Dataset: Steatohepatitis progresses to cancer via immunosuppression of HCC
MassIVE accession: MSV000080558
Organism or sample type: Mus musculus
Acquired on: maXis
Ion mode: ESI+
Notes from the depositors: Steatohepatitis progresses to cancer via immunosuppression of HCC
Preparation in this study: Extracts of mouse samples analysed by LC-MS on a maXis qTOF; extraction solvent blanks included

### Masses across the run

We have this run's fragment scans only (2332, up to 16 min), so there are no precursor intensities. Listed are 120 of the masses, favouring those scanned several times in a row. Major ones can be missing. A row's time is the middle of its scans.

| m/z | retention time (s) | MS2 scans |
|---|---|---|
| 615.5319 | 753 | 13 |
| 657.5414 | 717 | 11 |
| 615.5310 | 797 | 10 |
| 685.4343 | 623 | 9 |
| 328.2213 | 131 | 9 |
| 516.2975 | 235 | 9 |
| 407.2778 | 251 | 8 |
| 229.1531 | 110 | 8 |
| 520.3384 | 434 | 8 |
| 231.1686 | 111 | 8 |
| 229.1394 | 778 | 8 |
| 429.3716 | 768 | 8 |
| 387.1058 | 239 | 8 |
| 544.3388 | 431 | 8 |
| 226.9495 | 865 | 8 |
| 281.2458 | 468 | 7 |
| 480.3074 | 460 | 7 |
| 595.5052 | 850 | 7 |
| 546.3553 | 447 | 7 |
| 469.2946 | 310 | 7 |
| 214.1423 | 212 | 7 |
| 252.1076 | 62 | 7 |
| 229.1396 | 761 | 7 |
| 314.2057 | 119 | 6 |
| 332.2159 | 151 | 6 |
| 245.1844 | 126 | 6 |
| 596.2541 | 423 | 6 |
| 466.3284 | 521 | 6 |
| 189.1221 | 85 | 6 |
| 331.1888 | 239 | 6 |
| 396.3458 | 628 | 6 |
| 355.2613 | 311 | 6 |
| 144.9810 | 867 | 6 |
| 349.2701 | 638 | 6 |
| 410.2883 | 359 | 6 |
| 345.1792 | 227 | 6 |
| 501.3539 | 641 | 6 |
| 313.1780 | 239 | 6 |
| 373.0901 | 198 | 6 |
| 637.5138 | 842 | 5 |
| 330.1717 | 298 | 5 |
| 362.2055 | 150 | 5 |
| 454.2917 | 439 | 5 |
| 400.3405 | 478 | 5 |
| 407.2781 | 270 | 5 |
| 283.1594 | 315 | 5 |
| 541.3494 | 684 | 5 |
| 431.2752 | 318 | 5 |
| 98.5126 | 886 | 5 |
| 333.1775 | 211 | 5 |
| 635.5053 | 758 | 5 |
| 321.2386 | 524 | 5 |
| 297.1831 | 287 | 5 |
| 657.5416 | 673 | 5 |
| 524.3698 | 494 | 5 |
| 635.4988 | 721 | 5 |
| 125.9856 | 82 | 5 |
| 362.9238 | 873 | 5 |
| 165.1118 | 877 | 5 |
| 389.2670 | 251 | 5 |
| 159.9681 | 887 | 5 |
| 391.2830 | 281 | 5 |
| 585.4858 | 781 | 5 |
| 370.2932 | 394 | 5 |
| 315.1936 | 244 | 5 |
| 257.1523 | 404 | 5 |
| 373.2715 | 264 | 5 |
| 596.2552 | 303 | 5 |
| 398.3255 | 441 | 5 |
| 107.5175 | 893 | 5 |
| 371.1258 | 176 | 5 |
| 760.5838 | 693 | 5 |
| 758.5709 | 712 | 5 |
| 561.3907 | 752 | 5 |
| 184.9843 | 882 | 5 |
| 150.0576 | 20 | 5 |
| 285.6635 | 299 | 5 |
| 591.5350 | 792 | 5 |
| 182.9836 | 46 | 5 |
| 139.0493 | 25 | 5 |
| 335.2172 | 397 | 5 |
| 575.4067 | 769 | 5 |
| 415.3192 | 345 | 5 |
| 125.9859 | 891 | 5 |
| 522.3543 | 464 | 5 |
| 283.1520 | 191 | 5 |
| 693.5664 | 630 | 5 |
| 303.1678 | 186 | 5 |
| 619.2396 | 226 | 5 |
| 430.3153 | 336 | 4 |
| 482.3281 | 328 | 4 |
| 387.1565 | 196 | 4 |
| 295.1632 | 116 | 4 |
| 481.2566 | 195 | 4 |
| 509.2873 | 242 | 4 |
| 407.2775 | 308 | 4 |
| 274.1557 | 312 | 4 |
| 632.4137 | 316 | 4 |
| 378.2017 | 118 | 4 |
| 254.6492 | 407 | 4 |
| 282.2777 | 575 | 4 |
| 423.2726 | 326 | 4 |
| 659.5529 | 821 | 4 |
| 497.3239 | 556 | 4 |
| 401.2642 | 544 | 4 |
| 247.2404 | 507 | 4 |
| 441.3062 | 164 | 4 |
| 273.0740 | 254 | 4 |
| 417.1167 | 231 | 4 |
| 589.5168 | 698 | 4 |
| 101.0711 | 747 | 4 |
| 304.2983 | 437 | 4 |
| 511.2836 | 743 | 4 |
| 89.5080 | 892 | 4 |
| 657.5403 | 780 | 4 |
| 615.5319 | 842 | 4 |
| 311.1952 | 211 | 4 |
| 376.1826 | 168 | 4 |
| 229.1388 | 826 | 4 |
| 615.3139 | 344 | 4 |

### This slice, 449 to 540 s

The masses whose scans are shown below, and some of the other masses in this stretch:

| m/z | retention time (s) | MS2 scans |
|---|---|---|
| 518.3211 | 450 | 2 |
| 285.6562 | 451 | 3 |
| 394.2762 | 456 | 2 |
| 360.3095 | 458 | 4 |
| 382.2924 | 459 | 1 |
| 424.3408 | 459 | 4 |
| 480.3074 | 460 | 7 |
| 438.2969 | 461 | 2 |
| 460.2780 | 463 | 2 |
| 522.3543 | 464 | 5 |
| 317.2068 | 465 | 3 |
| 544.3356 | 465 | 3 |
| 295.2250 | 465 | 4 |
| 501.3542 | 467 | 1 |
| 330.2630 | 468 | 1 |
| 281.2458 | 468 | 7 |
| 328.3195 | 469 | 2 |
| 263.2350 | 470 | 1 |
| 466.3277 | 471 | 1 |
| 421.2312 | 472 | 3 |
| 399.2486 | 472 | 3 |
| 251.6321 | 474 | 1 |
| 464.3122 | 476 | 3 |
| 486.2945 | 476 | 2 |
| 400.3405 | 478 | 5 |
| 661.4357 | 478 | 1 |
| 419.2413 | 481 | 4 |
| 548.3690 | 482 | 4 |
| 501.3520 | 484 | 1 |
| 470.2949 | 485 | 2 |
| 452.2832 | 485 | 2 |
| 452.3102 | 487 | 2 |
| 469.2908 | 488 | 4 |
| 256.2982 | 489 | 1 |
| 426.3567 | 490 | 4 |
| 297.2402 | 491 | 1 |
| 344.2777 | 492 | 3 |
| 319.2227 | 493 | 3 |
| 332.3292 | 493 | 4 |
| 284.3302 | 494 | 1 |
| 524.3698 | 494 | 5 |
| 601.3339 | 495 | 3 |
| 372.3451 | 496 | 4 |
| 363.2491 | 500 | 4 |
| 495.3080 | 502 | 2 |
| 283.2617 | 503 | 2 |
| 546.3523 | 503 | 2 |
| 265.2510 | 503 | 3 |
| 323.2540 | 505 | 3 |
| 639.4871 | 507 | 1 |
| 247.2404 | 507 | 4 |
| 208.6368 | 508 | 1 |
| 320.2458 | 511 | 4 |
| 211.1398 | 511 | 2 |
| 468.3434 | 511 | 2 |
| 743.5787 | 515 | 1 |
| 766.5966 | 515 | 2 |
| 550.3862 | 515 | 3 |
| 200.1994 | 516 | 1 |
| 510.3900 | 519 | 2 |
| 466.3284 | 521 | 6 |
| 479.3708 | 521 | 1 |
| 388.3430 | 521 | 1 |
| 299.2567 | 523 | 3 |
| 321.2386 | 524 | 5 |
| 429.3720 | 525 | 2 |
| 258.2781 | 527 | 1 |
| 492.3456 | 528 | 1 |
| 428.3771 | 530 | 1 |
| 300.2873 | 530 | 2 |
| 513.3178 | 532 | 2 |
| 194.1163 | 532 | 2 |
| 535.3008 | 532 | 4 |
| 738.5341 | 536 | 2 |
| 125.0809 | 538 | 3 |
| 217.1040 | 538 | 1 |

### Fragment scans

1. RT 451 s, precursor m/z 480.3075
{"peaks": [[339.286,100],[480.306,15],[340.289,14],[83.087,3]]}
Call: Fragments are those of a lysophosphatidylethanolamine. Mass fits LPE 18:1, C23H46NO7P, as [M+H]+.
Annotated peaks:
  339.286 = C21H39O3+
  480.306 = precursor

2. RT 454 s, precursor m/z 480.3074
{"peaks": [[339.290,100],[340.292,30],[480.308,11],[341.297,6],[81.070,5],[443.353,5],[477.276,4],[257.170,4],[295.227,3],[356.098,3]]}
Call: Level 3: LPE 18:1 | C23H46NO7P | [M+H]+.
Annotated peaks:
  81.070 = C6H9+
  339.290 = C21H39O3+
  480.308 = precursor

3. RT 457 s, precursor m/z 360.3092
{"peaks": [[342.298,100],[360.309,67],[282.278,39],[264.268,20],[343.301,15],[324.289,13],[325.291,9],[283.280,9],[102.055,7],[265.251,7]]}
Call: C20H41NO4, [M+H]+: Cer 20:0;O3 or an isomer (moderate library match).
Annotated peaks:
  102.055 = C4H8NO2+
  264.268 = C18H34N+
  265.251 = C18H33O+
  282.278 = C18H36NO+
  324.289 = C20H38NO2+
  342.298 = C20H40NO3+
  360.309 = precursor

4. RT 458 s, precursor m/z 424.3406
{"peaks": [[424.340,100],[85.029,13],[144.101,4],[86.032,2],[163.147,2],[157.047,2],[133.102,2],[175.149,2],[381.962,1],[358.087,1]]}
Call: The ion is C25H46NO4+. Estimated probability 0.95. Likely class: Fatty Acyls.
Annotated peaks:
  85.029 = C4H5O2+
  144.101 = C7H14NO2+
  163.147 = C12H19+
  175.149 = C13H19+
  424.340 = precursor

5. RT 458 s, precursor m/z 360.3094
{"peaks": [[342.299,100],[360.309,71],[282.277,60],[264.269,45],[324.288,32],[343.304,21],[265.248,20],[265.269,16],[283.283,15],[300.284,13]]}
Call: [M+H]+ of C20H41NO4. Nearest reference: Cer 20:0;O3; the fit is partial. (ceramide).
Annotated peaks:
  264.269 = C18H34N+
  282.277 = C18H36NO+
  324.288 = C20H38NO2+
  342.299 = C20H40NO3+
  360.309 = precursor

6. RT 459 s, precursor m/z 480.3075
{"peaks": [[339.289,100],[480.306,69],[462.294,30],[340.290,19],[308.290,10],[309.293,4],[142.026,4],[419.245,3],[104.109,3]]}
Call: lysophosphatidylethanolamine; LPE 18:1; C23H46NO7P; [M+H]+.
Annotated peaks:
  339.289 = C21H39O3+
  462.294 = C23H45NO6P+
  480.306 = precursor

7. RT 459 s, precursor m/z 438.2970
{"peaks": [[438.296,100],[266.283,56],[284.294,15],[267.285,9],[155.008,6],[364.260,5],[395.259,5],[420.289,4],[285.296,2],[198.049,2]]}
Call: Tentative: LPE O-16:1 (C21H44NO6P, [M+H]+). (ether lysophosphatidylethanolamine).
Annotated peaks:
  155.008 = C3H8O5P+
  266.283 = C18H36N+
  284.294 = C18H38NO+
  364.260 = C18H39NO4P+
  438.296 = precursor

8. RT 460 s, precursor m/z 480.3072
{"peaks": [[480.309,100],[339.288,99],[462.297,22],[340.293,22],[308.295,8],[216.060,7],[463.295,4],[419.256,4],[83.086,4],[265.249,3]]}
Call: lysophosphatidylethanolamine; LPE 18:1; C23H46NO7P; [M+H]+.
Annotated peaks:
  216.060 = C5H15NO6P+
  308.295 = C20H38NO+
  339.288 = C21H39O3+
  462.297 = C23H45NO6P+
  480.309 = precursor

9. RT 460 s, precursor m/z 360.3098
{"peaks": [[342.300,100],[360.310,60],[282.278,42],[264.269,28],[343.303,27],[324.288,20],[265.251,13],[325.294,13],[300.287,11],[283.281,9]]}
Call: [M+H]+ of C20H41NO4. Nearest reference: Cer 20:0;O3; the fit is partial.
Annotated peaks:
  264.269 = C18H34N+
  265.251 = C18H33O+
  282.278 = C18H36NO+
  300.287 = C18H38NO2+
  324.288 = C20H38NO2+
  342.300 = C20H40NO3+
  360.310 = precursor

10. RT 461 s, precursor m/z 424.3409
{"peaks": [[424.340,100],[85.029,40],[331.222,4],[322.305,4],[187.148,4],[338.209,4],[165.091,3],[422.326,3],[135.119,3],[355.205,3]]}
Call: The ion is C25H46NO4+. Estimated probability 0.97. Likely class: Fatty Acyls.
Annotated peaks:
  85.029 = C4H5O2+
  165.091 = C10H13O2+
  187.148 = C14H19+
  424.340 = precursor

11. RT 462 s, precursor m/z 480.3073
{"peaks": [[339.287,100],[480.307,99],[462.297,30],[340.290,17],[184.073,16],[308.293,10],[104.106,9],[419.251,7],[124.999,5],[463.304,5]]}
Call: The ion is C23H47NO7P+. Estimated probability 1.00. Likely class: Glycerophospholipids.
Annotated peaks:
  104.106 = C5H14NO+
  124.999 = C2H6O4P+
  308.293 = C20H38NO+
  339.287 = C21H39O3+
  419.251 = C21H40O6P+
  462.297 = C23H45NO6P+
  480.307 = precursor

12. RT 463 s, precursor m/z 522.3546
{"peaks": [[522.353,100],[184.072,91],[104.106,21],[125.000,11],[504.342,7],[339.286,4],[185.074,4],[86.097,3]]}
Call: lysophosphatidylcholine; LPC 18:1; C26H52NO7P; [M+H]+.
Annotated peaks:
  104.106 = C5H14NO+
  125.000 = C2H6O4P+
  184.072 = C5H15NO4P+
  339.286 = C21H39O3+
  504.342 = C26H51NO6P+
  522.353 = precursor

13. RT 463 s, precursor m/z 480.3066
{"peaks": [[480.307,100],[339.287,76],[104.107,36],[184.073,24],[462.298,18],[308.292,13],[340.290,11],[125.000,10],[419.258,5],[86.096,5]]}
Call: The ion is C23H47NO7P+. Estimated probability 1.00. Likely class: Glycerophospholipids.
Annotated peaks:
  86.096 = C5H12N+
  104.107 = C5H14NO+
  125.000 = C2H6O4P+
  308.292 = C20H38NO+
  339.287 = C21H39O3+
  462.298 = C23H45NO6P+
  480.307 = precursor

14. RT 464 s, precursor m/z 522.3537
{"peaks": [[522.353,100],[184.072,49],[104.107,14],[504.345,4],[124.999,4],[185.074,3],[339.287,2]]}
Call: lysophosphatidylcholine; LPC 18:1; C26H52NO7P; [M+H]+.
Annotated peaks:
  104.107 = C5H14NO+
  124.999 = C2H6O4P+
  184.072 = C5H15NO4P+
  504.345 = C26H51NO6P+
  522.353 = precursor

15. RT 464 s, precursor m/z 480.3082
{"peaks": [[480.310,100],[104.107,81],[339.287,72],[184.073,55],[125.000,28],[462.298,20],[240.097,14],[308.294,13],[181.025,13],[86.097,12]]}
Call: The ion is C23H47NO7P+. Estimated probability 1.00.
Annotated peaks:
  104.107 = C5H14NO+
  125.000 = C2H6O4P+
  181.025 = C5H10O5P+
  184.073 = C5H15NO4P+
  240.097 = C8H19NO5P+
  308.294 = C20H38NO+
  339.287 = C21H39O3+
  462.298 = C23H45NO6P+
  480.310 = precursor

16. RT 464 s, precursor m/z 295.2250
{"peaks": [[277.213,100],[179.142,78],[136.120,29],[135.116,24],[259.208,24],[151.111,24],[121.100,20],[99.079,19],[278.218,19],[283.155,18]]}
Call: The ion is C18H31O3+. Estimated probability 1.00.
Annotated peaks:
  99.079 = C6H11O+
  121.100 = C9H13+
  135.116 = C10H15+
  151.111 = C10H15O+
  179.142 = C12H19O+
  277.213 = C18H29O2+

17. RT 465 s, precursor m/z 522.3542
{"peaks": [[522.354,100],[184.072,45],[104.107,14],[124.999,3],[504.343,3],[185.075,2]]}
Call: Level 3: LPC 18:1 | C26H52NO7P | [M+H]+.
Annotated peaks:
  104.107 = C5H14NO+
  124.999 = C2H6O4P+
  184.072 = C5H15NO4P+
  504.343 = C26H51NO6P+
  522.354 = precursor

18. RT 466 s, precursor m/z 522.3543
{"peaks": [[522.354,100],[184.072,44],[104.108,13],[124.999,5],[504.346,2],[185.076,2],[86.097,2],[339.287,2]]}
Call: Lipid: LPC 18:1 (C26H52NO7P, [M+H]+).
Annotated peaks:
  86.097 = C5H12N+
  104.108 = C5H14NO+
  124.999 = C2H6O4P+
  184.072 = C5H15NO4P+
  339.287 = C21H39O3+
  504.346 = C26H51NO6P+
  522.354 = precursor

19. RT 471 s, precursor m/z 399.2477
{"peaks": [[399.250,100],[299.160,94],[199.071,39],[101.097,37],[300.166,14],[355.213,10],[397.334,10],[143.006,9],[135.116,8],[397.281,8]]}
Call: Tentatively Tri(butoxyethyl)phosphate, CCCCOCCOP(=O)(OCCOCCCC)OCCOCCCC (C18H39O7P, [M+H]+). Estimated probability 0.58. Likely class: Organic phosphoric acids and derivatives.
Structure candidates for C18H39O7P [M+H]+, most likely first:
  Tri(butoxyethyl)phosphate, CCCCOCCOP(=O)(OCCOCCCC)OCCOCCCC 0.68
  tris[1-(2-methylpropoxy)ethyl] phosphate, CC(C)COC(C)OP(=O)(OC(C)OCC(C)C)OC(C)OCC(C)C 0.09
  something else 0.23
Annotated peaks:
  101.097 = C6H13O+
  135.116 = C10H15+
  199.071 = C6H16O5P+
  299.160 = C12H28O6P+
  399.250 = precursor

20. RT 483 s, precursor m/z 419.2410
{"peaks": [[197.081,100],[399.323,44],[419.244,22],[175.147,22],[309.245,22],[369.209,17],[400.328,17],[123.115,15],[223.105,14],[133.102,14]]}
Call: The ion is C24H35O6+. This scan alone may not settle the call.

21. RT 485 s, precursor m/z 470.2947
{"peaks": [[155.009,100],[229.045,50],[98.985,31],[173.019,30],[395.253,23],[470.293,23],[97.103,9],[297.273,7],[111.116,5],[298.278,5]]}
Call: Probably LPG O-16:1, C22H45O8P, as [M+H]+. The selected precursor is its M+1 isotope peak. Estimated probability 0.80.

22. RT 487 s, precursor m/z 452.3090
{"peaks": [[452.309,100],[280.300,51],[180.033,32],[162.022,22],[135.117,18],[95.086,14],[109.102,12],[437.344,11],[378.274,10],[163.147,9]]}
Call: Best ion formula, uncertain: C22H47NO6P+. This scan alone may not settle the call. Estimated probability 0.74.
Annotated peaks:
  95.086 = C7H11+
  135.117 = C10H15+
  163.147 = C12H19+
  280.300 = C19H38N+
  378.274 = C19H41NO4P+
  452.309 = precursor

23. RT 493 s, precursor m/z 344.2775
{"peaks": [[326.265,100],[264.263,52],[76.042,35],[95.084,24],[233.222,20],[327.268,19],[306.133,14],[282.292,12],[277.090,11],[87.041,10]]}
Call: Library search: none. No confident formula. Mass differences fit H2O to 326.265.

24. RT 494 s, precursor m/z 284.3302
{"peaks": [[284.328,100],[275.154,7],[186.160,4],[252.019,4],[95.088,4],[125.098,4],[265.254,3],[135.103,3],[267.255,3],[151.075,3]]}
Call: Best ion formula, uncertain: C19H42N+.

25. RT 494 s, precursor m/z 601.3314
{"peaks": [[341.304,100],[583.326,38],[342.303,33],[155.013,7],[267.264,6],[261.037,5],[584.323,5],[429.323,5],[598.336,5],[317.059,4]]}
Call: Probably LPI 18:0, C27H53O12P, as [M+H]+. Estimated probability 0.75.
Annotated peaks:
  341.304 = C21H41O3+

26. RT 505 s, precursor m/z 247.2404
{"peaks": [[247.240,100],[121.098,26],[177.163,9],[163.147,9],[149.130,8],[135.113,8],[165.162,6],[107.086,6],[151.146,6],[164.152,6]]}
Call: The ion is C18H31+. This scan alone may not settle the call.

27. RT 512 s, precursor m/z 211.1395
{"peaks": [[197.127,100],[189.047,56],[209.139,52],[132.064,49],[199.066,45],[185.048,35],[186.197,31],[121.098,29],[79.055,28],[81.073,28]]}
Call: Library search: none. No confident formula.

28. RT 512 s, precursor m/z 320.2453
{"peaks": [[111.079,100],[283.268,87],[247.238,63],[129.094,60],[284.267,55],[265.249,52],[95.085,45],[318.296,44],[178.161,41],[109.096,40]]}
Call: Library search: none. No confident formula. Mass differences fit HCl to 284.267. Small ions: 95.085 C7H11+.

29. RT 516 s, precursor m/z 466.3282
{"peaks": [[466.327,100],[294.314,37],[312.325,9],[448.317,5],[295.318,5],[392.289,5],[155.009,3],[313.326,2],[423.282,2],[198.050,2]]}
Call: The ion is C23H49NO6P+. Estimated probability 1.00. Likely class: Glycerophospholipids.
Annotated peaks:
  155.009 = C3H8O5P+
  198.050 = C5H13NO5P+
  294.314 = C20H40N+
  312.325 = C20H42NO+
  392.289 = C20H43NO4P+
  423.282 = C21H44O6P+
  448.317 = C23H47NO5P+
  466.327 = precursor

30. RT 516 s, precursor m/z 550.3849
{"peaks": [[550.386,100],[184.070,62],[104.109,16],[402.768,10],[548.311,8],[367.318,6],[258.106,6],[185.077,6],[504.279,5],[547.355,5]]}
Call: The ion is C28H57NO7P+. This scan alone may not settle the call.

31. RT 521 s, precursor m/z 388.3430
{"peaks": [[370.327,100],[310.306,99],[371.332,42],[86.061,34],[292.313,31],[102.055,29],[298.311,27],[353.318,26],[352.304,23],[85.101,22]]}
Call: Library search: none. No confident formula. Small ions: 102.055 C4H8NO2+, 86.061 C4H8NO+, 85.101 C6H13+.

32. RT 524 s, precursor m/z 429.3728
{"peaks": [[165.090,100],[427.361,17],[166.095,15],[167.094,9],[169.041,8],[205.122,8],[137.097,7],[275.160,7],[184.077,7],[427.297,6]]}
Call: Best ion formula, uncertain: C29H49O2+. This scan alone may not settle the call. Estimated probability 0.85.
Annotated peaks:
  165.090 = C10H13O2+
  205.122 = C13H17O2+

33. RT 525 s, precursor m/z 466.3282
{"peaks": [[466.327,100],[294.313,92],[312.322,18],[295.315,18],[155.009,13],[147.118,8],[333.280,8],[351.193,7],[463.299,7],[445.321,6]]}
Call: The ion is C23H49NO6P+. Estimated probability 0.98. Likely class: Glycerophospholipids.
Annotated peaks:
  155.009 = C3H8O5P+
  294.313 = C20H40N+
  351.193 = C16H32O6P+
  466.327 = precursor

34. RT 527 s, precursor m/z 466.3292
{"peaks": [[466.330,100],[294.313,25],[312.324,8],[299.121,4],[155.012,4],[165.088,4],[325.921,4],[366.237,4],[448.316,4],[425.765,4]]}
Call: Best ion formula, uncertain: C23H49NO6P+.

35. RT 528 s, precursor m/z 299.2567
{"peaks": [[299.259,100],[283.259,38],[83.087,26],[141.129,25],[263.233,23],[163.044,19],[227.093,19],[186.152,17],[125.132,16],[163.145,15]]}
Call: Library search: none. No confident formula. Small ions: 125.132 C9H17+.

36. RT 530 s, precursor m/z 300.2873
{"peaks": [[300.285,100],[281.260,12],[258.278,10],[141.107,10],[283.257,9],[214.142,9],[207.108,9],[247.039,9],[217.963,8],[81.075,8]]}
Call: Best ion formula, uncertain: C18H38NO2+.

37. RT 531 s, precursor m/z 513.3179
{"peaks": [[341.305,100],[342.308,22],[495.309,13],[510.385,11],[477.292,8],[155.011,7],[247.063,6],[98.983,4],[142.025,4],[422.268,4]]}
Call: Probably LPG 18:0, C24H49O9P, as [M+H]+. Estimated probability 0.75.
Annotated peaks:
  98.983 = H4O4P+
  155.011 = C3H8O5P+
  341.305 = C21H41O3+
  477.292 = C24H46O7P+
  495.309 = C24H48O8P+

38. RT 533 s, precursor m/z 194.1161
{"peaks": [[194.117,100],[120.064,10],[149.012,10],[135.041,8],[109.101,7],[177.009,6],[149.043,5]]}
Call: Best ion formula, uncertain: C11H16NO2+. This scan alone may not settle the call.

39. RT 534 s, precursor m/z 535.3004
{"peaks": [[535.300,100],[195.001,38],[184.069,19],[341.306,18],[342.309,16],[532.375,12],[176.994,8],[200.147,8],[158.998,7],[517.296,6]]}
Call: Comes out with scan 37, and the two masses fit one molecule, C24H49O9P, as [M+H]+ there and [M+Na]+ here. The ion is then C24H49NaO9P+.
Annotated peaks:
  195.001 = C3H9NaO6P+
  341.306 = C21H41O3+
  535.300 = precursor

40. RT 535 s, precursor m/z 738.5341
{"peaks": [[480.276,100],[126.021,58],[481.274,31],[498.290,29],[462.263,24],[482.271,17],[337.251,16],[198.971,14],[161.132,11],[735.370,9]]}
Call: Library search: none. No confident formula. Small ions: 161.132 C12H17+.

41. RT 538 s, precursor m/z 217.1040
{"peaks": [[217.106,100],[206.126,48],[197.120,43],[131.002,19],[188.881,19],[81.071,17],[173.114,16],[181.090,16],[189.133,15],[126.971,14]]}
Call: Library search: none. No confident formula. Mass differences fit CO2 to 173.114. Small ions: 81.071 C6H9+.

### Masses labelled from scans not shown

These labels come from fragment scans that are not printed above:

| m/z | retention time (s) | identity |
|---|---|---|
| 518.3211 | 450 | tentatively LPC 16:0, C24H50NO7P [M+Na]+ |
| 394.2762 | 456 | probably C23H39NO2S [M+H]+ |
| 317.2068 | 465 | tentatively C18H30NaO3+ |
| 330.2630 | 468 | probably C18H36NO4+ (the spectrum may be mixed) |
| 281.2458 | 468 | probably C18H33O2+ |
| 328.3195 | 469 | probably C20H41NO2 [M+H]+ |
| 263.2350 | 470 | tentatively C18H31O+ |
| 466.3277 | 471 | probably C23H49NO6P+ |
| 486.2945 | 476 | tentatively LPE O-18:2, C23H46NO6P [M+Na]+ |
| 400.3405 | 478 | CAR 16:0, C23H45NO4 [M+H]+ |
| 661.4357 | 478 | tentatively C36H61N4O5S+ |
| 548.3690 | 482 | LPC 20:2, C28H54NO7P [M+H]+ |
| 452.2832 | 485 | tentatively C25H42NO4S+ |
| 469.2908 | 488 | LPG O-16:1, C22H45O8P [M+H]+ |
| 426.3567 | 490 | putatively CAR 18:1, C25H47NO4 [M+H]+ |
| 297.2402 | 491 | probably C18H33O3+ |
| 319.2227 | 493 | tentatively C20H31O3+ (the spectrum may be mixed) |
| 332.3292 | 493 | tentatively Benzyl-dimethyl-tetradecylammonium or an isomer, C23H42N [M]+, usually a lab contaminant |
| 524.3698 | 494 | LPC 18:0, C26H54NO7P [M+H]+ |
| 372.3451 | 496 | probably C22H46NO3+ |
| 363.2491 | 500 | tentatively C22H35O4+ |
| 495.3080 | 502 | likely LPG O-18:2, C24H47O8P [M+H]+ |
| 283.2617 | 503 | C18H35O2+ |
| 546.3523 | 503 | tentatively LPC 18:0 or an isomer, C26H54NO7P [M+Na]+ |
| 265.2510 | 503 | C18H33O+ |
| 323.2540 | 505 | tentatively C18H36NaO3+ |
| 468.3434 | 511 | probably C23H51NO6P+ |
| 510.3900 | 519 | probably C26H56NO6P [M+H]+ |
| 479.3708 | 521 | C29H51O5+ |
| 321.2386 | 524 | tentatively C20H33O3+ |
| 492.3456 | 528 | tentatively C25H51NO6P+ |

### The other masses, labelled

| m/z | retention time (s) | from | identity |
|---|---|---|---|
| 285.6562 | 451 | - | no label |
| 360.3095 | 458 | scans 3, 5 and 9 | tentatively Cer 20:0;O3 or an isomer, C20H41NO4 [M+H]+ |
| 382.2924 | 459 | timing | probably [M+Na]+ of the molecule that gives 360.3095 (tentatively Cer 20:0;O3 or an isomer) |
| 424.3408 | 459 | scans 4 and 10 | C25H46NO4+ |
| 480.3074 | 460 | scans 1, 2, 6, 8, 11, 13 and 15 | LPE 18:1, C23H46NO7P [M+H]+ |
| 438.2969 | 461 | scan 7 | tentatively LPE O-16:1 or an isomer, C21H44NO6P [M+H]+ |
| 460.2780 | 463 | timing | probably [M+Na]+ of the molecule that gives 438.2969 (tentatively LPE O-16:1 or an isomer) |
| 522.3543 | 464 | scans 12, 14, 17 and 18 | LPC 18:1, C26H52NO7P [M+H]+ |
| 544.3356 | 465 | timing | probably [M+Na]+ of the molecule that gives 522.3543 (LPC 18:1) |
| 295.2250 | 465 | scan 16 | C18H31O3+ |
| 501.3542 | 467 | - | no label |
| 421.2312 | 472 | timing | probably [M+Na]+ of the molecule that gives 399.2486 (tentatively Tri(butoxyethyl)phosphate), usually a lab contaminant |
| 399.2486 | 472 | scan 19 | tentatively Tri(butoxyethyl)phosphate, C18H39O7P [M+H]+, usually a lab contaminant |
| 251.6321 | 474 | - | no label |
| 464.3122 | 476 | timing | probably [M+H]+ of the molecule that gives 486.2945 (tentatively LPE O-18:2) |
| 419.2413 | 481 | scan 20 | probably C24H35O6+ |
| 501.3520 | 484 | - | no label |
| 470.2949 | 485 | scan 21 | perhaps an isotope peak of C22H46O8P+ |
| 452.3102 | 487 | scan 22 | tentatively C22H47NO6P+ |
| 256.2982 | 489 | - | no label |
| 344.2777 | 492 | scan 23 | no label |
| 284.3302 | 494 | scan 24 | tentatively C19H42N+ |
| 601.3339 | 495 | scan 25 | likely LPI 18:0, C27H53O12P [M+H]+ |
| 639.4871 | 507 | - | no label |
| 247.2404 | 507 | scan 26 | probably C18H31+ |
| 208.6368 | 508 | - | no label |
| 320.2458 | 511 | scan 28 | no label |
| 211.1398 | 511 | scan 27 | no label |
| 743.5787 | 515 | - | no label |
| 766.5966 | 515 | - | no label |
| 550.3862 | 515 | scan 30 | probably C28H57NO7P+ |
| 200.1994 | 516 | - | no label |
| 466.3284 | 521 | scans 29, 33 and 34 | C23H49NO6P+ |
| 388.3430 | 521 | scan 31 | no label |
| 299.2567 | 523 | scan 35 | no label |
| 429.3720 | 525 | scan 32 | tentatively C29H49O2+ |
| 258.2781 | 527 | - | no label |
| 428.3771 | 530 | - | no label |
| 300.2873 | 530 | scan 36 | tentatively C18H38NO2+ |
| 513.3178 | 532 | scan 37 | likely LPG 18:0, C24H49O9P [M+H]+ |
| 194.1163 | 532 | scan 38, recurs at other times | tentatively C11H16NO2+ (perhaps background, or a peak's tail) |
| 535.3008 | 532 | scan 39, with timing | probably [M+Na]+ of the molecule that gives 513.3178 (likely LPG 18:0) |
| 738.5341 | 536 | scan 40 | no label |
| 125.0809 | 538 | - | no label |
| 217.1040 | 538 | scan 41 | no label |

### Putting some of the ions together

- At 458 s, 2 masses probably come from one molecule, tentatively Cer 20:0;O3 or an isomer (C20H41NO4): 360.3095 [M+H]+ and 382.2924 [M+Na]+.
- At 461 s, 2 masses probably come from one molecule, tentatively LPE O-16:1 or an isomer (C21H44NO6P): 438.2969 [M+H]+ and 460.2780 [M+Na]+.
- At 464 s, 2 masses probably come from one molecule, LPC 18:1 (C26H52NO7P): 522.3543 [M+H]+ and 544.3356 [M+Na]+.
- At 472 s, 2 masses probably come from one molecule, tentatively Tri(butoxyethyl)phosphate (C18H39O7P), usually a lab contaminant: 399.2486 [M+H]+ and 421.2312 [M+Na]+.
- At 476 s, 2 masses probably come from one molecule, tentatively LPE O-18:2 (C23H46NO6P): 486.2945 [M+Na]+ and 464.3122 [M+H]+.
- At 532 s, 2 masses probably come from one molecule, likely LPG 18:0 (C24H49O9P): 513.3178 [M+H]+ and 535.3008 [M+Na]+.